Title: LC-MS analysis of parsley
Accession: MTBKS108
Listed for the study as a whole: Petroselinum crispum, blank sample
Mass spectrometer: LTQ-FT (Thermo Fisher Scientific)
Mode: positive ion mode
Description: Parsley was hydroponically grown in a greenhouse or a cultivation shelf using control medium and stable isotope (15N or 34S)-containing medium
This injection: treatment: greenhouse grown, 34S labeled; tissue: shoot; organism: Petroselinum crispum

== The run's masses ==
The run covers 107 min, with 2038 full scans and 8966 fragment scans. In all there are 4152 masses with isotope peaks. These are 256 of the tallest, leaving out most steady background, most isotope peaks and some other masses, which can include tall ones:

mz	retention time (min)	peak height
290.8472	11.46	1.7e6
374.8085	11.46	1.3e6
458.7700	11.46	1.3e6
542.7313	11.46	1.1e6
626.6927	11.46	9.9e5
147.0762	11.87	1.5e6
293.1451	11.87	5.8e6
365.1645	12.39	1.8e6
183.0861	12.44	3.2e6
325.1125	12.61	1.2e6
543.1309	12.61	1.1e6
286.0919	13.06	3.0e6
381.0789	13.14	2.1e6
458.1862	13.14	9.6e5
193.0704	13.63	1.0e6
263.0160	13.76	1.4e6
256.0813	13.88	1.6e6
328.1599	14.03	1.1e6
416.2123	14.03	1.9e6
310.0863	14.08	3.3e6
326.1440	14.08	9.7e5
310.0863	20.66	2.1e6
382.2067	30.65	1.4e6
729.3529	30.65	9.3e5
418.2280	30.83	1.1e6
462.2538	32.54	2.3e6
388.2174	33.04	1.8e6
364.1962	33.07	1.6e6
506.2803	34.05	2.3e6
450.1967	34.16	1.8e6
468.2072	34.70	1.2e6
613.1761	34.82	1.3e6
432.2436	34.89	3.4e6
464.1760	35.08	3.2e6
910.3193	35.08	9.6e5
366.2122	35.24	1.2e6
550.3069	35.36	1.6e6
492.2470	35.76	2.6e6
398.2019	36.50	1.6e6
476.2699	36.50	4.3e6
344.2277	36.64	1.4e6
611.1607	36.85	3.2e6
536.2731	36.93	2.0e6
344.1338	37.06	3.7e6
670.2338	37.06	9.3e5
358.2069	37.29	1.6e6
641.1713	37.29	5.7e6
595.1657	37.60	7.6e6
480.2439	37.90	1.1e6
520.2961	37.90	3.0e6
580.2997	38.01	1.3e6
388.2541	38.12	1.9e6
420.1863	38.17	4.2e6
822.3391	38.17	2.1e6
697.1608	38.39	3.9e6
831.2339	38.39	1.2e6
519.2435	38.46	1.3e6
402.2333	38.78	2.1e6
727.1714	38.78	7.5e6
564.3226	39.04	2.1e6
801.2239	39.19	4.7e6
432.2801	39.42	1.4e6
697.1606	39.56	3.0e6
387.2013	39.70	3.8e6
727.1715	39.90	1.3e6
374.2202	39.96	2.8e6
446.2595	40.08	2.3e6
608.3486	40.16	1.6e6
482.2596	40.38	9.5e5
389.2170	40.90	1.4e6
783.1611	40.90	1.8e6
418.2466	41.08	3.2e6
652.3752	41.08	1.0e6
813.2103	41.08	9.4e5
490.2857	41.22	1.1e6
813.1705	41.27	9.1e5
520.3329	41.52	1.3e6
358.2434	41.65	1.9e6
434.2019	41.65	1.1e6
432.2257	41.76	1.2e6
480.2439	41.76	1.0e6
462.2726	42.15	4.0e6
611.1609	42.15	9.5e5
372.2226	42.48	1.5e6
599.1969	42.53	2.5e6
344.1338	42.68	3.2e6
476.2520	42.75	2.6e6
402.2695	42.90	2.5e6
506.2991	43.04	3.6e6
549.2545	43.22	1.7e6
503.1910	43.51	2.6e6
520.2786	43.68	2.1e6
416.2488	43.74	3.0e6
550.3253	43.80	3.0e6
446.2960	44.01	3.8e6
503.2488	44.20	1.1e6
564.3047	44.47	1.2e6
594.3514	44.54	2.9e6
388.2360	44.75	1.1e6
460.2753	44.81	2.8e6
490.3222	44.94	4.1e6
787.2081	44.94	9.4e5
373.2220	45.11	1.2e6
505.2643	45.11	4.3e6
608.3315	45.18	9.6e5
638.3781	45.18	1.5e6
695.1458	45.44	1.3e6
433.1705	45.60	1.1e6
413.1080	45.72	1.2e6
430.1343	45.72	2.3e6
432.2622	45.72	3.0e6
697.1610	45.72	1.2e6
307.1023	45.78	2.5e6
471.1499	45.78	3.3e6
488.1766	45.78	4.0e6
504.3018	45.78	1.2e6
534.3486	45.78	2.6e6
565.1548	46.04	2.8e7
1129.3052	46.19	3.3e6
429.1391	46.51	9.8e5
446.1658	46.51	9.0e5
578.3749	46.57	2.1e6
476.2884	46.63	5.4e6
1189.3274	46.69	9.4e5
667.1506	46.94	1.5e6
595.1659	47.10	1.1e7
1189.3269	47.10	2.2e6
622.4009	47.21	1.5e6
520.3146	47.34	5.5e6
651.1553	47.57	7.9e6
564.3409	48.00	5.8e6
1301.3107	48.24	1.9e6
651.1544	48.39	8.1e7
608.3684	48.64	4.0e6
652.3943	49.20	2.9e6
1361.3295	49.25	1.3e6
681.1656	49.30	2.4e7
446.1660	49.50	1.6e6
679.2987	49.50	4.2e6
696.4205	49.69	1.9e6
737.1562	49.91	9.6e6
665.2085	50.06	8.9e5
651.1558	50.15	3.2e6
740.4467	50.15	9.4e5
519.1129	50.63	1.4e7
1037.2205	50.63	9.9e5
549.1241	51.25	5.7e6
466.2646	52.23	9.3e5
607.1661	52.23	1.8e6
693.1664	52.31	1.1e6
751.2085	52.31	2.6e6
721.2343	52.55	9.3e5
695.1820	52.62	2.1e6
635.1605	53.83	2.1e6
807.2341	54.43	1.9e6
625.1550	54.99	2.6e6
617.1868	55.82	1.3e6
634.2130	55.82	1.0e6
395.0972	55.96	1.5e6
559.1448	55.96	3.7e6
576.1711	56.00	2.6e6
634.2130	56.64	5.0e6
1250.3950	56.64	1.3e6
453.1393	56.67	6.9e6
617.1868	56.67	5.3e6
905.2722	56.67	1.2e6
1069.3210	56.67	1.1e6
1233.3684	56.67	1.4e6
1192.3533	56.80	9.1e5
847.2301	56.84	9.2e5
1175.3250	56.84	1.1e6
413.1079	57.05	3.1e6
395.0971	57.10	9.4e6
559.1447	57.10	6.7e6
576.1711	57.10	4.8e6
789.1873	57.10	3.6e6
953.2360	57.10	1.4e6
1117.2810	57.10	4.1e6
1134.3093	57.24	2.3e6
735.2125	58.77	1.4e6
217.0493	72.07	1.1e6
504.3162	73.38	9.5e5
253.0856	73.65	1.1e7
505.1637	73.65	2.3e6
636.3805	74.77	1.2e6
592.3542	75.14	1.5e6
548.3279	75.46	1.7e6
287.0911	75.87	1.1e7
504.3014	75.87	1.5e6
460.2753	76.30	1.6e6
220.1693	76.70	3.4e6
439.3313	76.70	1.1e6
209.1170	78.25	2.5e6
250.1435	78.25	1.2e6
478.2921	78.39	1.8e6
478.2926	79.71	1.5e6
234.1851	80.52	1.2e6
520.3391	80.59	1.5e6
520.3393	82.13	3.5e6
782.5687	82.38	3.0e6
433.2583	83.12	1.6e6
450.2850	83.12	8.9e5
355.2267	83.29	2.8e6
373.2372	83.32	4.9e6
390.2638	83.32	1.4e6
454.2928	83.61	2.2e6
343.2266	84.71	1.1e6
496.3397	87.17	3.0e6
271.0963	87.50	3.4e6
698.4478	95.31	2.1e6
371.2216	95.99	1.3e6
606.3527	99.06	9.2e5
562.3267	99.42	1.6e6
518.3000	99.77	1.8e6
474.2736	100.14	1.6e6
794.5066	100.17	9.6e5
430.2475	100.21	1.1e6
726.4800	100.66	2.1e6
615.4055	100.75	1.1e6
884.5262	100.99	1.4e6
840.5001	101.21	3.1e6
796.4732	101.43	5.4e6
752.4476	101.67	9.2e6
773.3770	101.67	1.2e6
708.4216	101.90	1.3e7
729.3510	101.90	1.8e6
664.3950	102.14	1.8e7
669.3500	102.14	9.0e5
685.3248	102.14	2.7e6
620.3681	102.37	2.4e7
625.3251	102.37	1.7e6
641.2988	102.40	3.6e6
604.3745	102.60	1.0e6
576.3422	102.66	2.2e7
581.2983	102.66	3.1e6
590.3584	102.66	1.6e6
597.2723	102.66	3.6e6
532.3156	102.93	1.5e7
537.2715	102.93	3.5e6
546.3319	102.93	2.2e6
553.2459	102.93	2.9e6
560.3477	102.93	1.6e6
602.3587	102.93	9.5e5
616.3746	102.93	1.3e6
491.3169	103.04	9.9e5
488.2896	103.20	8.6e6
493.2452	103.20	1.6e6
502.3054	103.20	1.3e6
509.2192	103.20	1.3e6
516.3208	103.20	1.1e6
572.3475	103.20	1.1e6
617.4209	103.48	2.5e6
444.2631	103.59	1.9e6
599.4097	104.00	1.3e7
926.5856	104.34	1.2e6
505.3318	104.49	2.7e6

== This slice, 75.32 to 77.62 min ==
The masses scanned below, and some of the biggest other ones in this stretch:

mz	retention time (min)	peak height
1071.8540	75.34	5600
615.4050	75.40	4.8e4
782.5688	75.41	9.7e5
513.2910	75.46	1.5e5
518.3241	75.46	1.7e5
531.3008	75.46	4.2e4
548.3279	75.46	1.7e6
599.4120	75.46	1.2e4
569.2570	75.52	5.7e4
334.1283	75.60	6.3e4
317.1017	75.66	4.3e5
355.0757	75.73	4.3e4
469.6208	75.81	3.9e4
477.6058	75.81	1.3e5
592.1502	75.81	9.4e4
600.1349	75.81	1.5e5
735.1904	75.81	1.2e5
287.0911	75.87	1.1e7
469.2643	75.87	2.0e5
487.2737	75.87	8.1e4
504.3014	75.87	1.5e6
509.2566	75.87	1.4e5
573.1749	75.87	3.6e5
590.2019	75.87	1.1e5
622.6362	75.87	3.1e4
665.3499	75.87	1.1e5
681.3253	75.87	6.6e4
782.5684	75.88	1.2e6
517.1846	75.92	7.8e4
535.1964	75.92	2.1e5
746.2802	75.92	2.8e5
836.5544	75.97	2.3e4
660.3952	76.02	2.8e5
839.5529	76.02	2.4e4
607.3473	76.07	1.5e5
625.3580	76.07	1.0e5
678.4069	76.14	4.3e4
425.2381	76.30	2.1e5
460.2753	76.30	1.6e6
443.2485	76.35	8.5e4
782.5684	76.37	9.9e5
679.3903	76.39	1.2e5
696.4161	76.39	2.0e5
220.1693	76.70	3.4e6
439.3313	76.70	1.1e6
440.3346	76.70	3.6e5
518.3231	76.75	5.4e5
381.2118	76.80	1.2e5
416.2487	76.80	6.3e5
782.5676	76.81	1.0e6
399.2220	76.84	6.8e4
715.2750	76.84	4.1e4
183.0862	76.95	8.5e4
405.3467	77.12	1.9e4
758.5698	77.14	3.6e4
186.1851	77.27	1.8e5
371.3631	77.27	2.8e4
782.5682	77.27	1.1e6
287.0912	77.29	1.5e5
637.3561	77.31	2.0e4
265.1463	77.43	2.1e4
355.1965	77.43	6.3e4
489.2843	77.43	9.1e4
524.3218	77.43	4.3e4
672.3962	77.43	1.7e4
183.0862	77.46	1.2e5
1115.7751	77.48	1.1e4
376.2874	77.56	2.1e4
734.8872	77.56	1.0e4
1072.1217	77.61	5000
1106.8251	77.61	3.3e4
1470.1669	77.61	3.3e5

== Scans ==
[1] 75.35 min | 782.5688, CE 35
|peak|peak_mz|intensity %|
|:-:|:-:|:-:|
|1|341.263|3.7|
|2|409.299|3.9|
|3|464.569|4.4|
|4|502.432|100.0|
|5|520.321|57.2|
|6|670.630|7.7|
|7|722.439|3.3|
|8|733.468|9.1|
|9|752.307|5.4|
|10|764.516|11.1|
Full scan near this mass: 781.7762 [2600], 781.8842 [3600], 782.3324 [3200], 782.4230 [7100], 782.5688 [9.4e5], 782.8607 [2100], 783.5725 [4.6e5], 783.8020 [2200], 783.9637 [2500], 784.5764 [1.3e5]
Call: Best ion formula, uncertain: C44H81NO8P+.

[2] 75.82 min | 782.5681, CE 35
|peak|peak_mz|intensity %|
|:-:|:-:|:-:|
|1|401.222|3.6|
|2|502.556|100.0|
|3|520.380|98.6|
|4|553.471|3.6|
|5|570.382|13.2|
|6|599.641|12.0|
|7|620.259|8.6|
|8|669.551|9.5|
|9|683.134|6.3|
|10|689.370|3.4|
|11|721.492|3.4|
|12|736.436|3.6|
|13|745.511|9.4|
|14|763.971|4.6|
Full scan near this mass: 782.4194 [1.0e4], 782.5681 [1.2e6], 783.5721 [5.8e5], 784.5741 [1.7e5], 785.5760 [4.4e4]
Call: Best ion formula, uncertain: C44H81NO8P+. A better scan would help confirm this.

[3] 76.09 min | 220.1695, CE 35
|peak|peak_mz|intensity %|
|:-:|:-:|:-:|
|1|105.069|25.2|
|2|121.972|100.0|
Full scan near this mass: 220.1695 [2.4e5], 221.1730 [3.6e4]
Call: Best ion formula, uncertain: C14H22NO+. Much of the strong signal is not assigned to this ion.

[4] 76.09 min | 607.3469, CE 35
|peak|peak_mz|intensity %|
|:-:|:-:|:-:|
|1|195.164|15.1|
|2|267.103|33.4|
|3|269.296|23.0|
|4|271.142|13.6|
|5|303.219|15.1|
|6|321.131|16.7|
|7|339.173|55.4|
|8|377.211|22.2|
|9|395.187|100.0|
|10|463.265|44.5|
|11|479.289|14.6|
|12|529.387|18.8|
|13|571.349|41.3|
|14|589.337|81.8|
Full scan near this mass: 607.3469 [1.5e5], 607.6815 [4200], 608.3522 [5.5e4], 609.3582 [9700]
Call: Precursor loses H2O to 589.337. Tentative formulas, best first: C32H48N4NaO6+, score 0.13.

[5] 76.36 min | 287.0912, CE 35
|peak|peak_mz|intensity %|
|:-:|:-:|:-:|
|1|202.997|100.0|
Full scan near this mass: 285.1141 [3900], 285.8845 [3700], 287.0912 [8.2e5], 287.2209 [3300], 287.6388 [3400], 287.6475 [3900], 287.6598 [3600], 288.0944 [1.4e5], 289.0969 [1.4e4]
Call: Best ion formula, uncertain: C16H15O5+. A better scan would help confirm this.

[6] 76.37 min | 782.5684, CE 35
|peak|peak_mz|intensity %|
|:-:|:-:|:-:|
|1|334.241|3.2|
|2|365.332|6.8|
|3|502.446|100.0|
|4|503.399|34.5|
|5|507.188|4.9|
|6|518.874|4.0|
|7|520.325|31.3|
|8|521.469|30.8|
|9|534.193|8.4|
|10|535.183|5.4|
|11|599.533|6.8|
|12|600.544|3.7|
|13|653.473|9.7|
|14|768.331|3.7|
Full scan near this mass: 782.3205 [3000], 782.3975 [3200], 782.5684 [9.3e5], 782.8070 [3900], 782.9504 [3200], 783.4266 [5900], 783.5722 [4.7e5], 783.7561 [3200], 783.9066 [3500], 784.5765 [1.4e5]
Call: Best ion formula, uncertain: C44H81NO8P+.
Fragment ions: 502.446: C29H60NO5+ | 521.469: C30H66O4P+

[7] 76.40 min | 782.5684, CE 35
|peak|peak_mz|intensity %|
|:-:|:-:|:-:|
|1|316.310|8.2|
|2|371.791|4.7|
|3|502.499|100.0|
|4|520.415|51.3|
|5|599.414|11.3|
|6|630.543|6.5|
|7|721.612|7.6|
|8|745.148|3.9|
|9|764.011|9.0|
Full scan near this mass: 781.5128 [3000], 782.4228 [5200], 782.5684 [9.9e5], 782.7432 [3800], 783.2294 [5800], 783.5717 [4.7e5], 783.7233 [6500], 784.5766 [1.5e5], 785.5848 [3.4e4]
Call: A weak lead: PC 36:4, C44H80NO8P, [M+H]+.
Fragment ions: 502.499: C34H64NO+

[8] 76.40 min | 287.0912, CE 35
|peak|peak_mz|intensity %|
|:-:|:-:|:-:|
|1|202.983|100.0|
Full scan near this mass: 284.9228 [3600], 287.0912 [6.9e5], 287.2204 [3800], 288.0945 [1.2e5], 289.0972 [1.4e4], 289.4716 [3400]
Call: Best ion formula, uncertain: C16H15O5+. A better scan would help confirm this. Much of the strong signal is not assigned to this ion.

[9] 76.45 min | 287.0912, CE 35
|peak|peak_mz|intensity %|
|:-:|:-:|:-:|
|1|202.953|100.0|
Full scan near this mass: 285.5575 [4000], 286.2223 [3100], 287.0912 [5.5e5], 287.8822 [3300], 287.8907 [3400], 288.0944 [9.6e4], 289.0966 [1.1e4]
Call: Best ion formula, uncertain: C16H15O5+. A better scan would help confirm this. Much of the strong signal is not assigned to this ion.

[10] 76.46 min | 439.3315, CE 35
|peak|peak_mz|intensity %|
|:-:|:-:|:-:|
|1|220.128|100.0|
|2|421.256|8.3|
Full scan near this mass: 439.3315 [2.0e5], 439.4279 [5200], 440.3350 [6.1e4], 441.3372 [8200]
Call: Best ion formula, uncertain: C28H43N2O2+. Much of the strong signal is not assigned to this ion.

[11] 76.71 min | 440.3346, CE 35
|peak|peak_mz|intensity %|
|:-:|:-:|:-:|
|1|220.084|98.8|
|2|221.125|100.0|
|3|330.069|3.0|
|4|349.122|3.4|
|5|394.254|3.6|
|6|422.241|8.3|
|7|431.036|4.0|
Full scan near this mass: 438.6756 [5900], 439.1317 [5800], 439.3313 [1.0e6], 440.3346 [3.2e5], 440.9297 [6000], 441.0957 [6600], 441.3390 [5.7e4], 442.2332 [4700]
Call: Best ion formula, uncertain: C23H47NNaO5+. Another ion of the same compound would help confirm this.

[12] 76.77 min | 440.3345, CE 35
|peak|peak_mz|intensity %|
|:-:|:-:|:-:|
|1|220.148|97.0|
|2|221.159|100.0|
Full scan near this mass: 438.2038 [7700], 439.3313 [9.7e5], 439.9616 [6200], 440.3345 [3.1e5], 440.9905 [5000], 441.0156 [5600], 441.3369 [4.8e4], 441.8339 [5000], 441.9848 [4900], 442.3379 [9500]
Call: Best ion formula, uncertain: C23H47NNaO5+. Another ion of the same compound would help confirm this. Much of the strong signal is not assigned to this ion.

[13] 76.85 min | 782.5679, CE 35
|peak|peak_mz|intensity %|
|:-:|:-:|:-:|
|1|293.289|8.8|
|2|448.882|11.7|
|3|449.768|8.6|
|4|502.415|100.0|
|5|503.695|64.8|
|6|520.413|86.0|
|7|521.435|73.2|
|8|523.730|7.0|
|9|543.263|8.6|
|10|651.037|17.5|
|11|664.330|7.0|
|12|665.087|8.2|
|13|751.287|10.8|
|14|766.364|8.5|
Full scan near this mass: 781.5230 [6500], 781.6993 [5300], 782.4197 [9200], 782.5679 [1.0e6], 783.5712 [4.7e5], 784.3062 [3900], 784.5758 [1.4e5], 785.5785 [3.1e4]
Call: A weak lead: PC 36:4, C44H80NO8P, [M+H]+.
Fragment ions: 520.413: C28H59NO5P+

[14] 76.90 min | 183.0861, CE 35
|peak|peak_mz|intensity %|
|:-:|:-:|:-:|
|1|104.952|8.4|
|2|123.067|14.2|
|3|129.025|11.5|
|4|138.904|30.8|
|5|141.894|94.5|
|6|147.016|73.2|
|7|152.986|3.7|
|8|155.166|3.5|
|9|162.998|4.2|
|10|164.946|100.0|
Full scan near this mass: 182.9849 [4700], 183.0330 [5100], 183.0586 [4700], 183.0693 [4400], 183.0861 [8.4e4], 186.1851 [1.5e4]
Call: Best ion formula, uncertain: C6H15O6+. A better scan would help confirm this. Much of the strong signal is not assigned to this ion.

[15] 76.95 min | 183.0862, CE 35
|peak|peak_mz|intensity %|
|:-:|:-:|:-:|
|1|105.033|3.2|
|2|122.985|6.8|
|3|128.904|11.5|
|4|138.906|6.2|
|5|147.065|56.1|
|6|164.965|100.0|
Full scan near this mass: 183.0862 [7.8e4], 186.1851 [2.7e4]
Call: Best ion formula, uncertain: C6H15O6+. Much of the strong signal is not assigned to this ion.

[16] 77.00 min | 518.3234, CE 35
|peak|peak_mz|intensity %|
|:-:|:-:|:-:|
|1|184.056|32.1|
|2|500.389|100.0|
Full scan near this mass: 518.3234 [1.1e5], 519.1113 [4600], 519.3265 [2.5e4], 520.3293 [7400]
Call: Best ion formula, uncertain: C26H49NO7P+. A better scan would help confirm this. Much of the strong signal is not assigned to this ion.

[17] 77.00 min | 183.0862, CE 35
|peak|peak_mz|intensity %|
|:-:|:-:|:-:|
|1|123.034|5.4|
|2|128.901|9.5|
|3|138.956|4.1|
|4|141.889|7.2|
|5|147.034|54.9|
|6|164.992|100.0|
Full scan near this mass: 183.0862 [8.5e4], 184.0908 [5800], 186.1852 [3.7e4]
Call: Best ion formula, uncertain: C6H15O6+. A better scan would help confirm this. Much of the strong signal is not assigned to this ion.

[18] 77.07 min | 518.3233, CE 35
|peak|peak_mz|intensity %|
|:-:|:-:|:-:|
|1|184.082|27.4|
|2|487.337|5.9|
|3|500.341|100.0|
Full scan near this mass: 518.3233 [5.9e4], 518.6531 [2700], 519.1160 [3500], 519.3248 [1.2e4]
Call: Best ion formula, uncertain: C26H49NO7P+. A better scan would help confirm this. Much of the strong signal is not assigned to this ion.

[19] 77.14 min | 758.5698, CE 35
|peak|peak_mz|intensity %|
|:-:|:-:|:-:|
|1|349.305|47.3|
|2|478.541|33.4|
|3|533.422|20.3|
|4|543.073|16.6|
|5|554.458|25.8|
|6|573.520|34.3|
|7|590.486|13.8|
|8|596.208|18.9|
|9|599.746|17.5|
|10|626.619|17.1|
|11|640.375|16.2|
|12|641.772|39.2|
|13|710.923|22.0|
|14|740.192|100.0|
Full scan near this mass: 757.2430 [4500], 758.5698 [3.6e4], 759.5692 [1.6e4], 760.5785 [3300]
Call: Best ion formula, uncertain: C42H81NO8P+. Much of the strong signal is not assigned to this ion.

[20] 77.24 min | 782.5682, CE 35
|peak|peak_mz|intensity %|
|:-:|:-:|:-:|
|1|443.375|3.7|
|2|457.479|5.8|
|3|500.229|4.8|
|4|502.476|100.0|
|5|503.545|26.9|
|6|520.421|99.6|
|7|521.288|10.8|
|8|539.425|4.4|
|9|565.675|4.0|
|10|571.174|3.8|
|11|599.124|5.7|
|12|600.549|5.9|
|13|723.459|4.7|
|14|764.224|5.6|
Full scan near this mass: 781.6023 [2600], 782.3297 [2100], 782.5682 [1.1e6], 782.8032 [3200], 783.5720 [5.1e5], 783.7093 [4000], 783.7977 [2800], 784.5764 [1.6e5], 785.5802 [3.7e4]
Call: A weak lead: PC 36:4, C44H80NO8P, [M+H]+.

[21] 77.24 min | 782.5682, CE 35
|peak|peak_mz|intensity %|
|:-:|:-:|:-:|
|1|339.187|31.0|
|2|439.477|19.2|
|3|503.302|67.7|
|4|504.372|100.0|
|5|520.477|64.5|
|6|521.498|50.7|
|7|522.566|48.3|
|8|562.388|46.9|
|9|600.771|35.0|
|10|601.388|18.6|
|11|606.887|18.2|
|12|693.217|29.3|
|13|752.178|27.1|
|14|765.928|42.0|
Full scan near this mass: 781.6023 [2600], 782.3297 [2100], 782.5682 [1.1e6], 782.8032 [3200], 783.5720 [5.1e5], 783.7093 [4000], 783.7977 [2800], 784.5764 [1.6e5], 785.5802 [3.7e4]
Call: A weak lead: PC 36:4, C44H80NO8P, [M+H]+.
Fragment ions: 503.302: C25H46NO7P+• | 504.372: C31H53O3P+• | 521.498: C37H63N+• | 562.388: C29H57NO7P+ | 601.388: C32H58O8P+

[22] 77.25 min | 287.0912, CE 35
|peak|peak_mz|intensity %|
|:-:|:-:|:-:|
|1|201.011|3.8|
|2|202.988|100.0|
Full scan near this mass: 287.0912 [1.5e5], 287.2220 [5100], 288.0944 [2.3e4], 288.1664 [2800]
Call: Best ion formula, uncertain: C16H15O5+. A better scan would help confirm this. Much of the strong signal is not assigned to this ion.

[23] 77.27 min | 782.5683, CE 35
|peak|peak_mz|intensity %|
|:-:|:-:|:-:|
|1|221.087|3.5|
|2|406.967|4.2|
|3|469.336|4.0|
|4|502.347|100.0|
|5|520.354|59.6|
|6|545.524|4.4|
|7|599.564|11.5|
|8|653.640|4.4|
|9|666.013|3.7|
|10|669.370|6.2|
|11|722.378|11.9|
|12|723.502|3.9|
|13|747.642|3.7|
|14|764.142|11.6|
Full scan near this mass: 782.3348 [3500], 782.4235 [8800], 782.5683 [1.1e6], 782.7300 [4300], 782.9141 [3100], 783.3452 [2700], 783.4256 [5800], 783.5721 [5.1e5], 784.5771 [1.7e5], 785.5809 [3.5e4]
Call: Best ion formula, uncertain: C44H81NO8P+. A better scan would help confirm this.

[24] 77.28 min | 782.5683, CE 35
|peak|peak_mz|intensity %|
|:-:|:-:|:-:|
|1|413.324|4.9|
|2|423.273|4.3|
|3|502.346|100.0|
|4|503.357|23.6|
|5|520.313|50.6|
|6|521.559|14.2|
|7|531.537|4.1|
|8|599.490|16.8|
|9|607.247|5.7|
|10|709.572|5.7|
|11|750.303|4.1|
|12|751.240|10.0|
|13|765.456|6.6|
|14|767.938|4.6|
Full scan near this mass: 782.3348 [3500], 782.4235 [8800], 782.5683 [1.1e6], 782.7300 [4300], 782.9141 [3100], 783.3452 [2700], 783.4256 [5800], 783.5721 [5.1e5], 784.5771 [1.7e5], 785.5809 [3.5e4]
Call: Best ion formula, uncertain: C44H81NO8P+. A better scan would help confirm this.

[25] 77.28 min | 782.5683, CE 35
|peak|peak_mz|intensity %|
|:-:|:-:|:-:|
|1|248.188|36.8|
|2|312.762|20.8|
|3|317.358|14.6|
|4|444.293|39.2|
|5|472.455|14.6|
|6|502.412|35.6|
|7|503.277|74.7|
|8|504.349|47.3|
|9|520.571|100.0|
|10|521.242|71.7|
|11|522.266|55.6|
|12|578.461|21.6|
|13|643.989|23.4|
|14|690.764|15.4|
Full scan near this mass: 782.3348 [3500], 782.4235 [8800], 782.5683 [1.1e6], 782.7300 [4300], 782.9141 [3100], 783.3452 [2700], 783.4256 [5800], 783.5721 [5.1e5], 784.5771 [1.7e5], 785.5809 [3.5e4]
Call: Best ion formula, uncertain: C44H81NO8P+. A better scan would help confirm this.

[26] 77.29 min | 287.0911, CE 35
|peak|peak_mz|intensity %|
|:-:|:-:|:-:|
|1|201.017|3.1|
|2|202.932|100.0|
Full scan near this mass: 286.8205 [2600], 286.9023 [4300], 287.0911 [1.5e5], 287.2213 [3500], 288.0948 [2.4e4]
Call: Best ion formula, uncertain: C16H15O5+. A better scan would help confirm this. Much of the strong signal is not assigned to this ion.

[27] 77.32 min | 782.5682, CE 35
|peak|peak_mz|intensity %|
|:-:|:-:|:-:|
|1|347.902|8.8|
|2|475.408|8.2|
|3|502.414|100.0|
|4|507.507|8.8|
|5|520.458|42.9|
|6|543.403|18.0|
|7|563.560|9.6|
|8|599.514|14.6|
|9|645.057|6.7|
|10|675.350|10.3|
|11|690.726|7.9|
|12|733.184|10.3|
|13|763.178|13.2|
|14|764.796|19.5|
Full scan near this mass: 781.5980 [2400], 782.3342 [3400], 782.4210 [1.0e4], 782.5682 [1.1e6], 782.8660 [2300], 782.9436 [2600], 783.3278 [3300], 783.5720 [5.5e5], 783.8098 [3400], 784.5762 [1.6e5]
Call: Best ion formula, uncertain: C44H81NO8P+. Likely class: Glycerophospholipids.
Fragment ions: 599.514: C36H72O4P+

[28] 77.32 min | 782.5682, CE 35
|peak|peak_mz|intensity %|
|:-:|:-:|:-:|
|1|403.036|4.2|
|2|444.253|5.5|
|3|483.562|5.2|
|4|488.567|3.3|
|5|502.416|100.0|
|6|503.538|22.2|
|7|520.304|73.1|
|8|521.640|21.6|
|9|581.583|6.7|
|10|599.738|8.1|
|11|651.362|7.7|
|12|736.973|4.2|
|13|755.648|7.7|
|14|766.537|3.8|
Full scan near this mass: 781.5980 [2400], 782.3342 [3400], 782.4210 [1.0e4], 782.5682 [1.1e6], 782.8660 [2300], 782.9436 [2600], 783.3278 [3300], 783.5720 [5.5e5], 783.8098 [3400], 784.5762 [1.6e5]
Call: A weak lead: PC 36:4, C44H80NO8P, [M+H]+. A better scan would help confirm this.
Fragment ions: 520.304: C25H47NO8P+

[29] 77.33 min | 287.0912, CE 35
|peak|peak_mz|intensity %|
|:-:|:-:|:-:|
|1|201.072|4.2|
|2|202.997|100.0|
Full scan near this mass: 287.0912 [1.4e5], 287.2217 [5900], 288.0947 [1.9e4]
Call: Best ion formula, uncertain: C16H15O5+. A better scan would help confirm this.
Ranked candidates for C16H14O5 [M+H]+: Oxypeucedanin, CC1(C)OC1COc1c2ccoc2cc2oc(=O)ccc12, p=0.21 | Pabulenol, C=C(C)C(O)COc1c2ccoc2cc2oc(=O)ccc12, p=0.03 | none of these, p=0.76

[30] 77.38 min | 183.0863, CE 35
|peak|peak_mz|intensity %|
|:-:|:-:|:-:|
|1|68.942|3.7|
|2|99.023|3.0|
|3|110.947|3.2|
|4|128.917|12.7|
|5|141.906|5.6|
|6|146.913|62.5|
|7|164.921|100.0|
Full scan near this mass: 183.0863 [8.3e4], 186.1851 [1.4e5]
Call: Best ion formula, uncertain: C6H15O6+. Much of the strong signal is not assigned to this ion.

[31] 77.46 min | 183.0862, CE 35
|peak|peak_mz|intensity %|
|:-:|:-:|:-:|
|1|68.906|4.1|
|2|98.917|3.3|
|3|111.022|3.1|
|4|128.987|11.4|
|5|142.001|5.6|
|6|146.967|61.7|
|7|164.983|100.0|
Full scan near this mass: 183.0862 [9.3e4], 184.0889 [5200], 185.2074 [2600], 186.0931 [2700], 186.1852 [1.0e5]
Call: Best ion formula, uncertain: C6H15O6+. A better scan would help confirm this. Much of the strong signal is not assigned to this ion.

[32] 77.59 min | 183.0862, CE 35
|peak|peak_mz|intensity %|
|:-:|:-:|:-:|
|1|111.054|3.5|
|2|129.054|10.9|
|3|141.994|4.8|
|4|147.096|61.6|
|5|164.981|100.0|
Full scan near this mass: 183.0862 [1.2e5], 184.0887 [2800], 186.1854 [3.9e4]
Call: Best ion formula, uncertain: C6H15O6+. Much of the strong signal is not assigned to this ion.

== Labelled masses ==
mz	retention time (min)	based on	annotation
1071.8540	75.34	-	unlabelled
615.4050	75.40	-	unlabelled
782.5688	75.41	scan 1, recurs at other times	tentatively C44H81NO8P+ (perhaps background, or a peak's tail)
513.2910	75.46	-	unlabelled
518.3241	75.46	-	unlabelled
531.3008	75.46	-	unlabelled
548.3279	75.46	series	probably an ethoxylated polymer, in a series with steps of C2H4O
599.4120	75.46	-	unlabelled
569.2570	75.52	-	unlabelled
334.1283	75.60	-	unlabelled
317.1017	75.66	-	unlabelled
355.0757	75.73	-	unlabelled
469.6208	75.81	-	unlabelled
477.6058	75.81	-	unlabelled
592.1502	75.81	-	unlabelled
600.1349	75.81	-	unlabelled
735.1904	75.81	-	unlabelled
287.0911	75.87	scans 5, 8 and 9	tentatively C16H15O5+, which with 573.1749 and 590.2019 fits [M+H]+ of C16H14O5
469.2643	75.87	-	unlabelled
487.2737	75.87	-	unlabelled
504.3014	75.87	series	probably an ethoxylated polymer, in a series with steps of C2H4O
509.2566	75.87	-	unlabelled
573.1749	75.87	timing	probably [2M+H]+ of the molecule that gives 287.0911 (tentatively C16H14O5)
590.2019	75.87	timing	probably [2M+NH4]+ of the molecule that gives 287.0911 (tentatively C16H14O5)
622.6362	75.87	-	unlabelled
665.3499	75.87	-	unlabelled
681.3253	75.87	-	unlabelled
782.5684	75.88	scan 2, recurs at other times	tentatively C44H81NO8P+ (perhaps background, or a peak's tail)
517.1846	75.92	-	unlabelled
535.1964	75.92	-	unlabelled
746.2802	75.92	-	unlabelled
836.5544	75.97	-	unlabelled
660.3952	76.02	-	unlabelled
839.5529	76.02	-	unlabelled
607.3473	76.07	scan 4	unlabelled
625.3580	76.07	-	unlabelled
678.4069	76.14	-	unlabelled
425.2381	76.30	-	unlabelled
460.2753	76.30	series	probably an ethoxylated polymer, in a series with steps of C2H4O
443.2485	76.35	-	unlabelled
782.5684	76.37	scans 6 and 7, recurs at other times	tentatively PC 36:4, C44H80NO8P [M+H]+ (perhaps background, or a peak's tail)
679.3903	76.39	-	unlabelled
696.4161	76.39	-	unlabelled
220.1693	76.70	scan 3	tentatively C14H22NO+ (the spectrum may be mixed)
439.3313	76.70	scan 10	tentatively C28H43N2O2+ (the spectrum may be mixed)
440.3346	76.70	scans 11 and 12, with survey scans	probably an isotope peak of 439.3313, and not the ion that its scan alone suggests
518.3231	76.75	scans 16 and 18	tentatively C26H49NO7P+ (the spectrum may be mixed)
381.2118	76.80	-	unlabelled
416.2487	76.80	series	probably an ethoxylated polymer, in a series with steps of C2H4O
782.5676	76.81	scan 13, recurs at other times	tentatively PC 36:4, C44H80NO8P [M+H]+ (perhaps background, or a peak's tail)
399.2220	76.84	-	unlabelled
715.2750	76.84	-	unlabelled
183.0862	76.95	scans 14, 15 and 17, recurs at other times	tentatively C6H15O6+ (the spectrum may be mixed) (perhaps background, or a peak's tail)
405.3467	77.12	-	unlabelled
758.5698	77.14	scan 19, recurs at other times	tentatively C42H81NO8P+ (the spectrum may be mixed) (perhaps background, or a peak's tail)
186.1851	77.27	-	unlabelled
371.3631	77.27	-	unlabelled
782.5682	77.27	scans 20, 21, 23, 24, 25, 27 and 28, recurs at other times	tentatively PC 36:4, C44H80NO8P [M+H]+ (perhaps background, or a peak's tail)
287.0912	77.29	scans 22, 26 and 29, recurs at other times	tentatively C16H15O5+ (the spectrum may be mixed) (perhaps background, or a peak's tail)
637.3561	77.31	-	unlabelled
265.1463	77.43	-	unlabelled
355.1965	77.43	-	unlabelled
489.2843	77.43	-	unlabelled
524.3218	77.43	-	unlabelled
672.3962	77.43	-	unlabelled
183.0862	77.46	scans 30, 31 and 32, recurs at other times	tentatively C6H15O6+ (the spectrum may be mixed) (perhaps background, or a peak's tail)
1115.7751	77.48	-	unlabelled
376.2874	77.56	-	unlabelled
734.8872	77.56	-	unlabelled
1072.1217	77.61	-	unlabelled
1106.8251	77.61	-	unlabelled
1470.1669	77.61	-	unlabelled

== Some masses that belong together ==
- At 75.87 min, 3 masses probably come from one molecule, C16H14O5: 287.0911 [M+H]+, 573.1749 [2M+H]+ and 590.2019 [2M+NH4]+.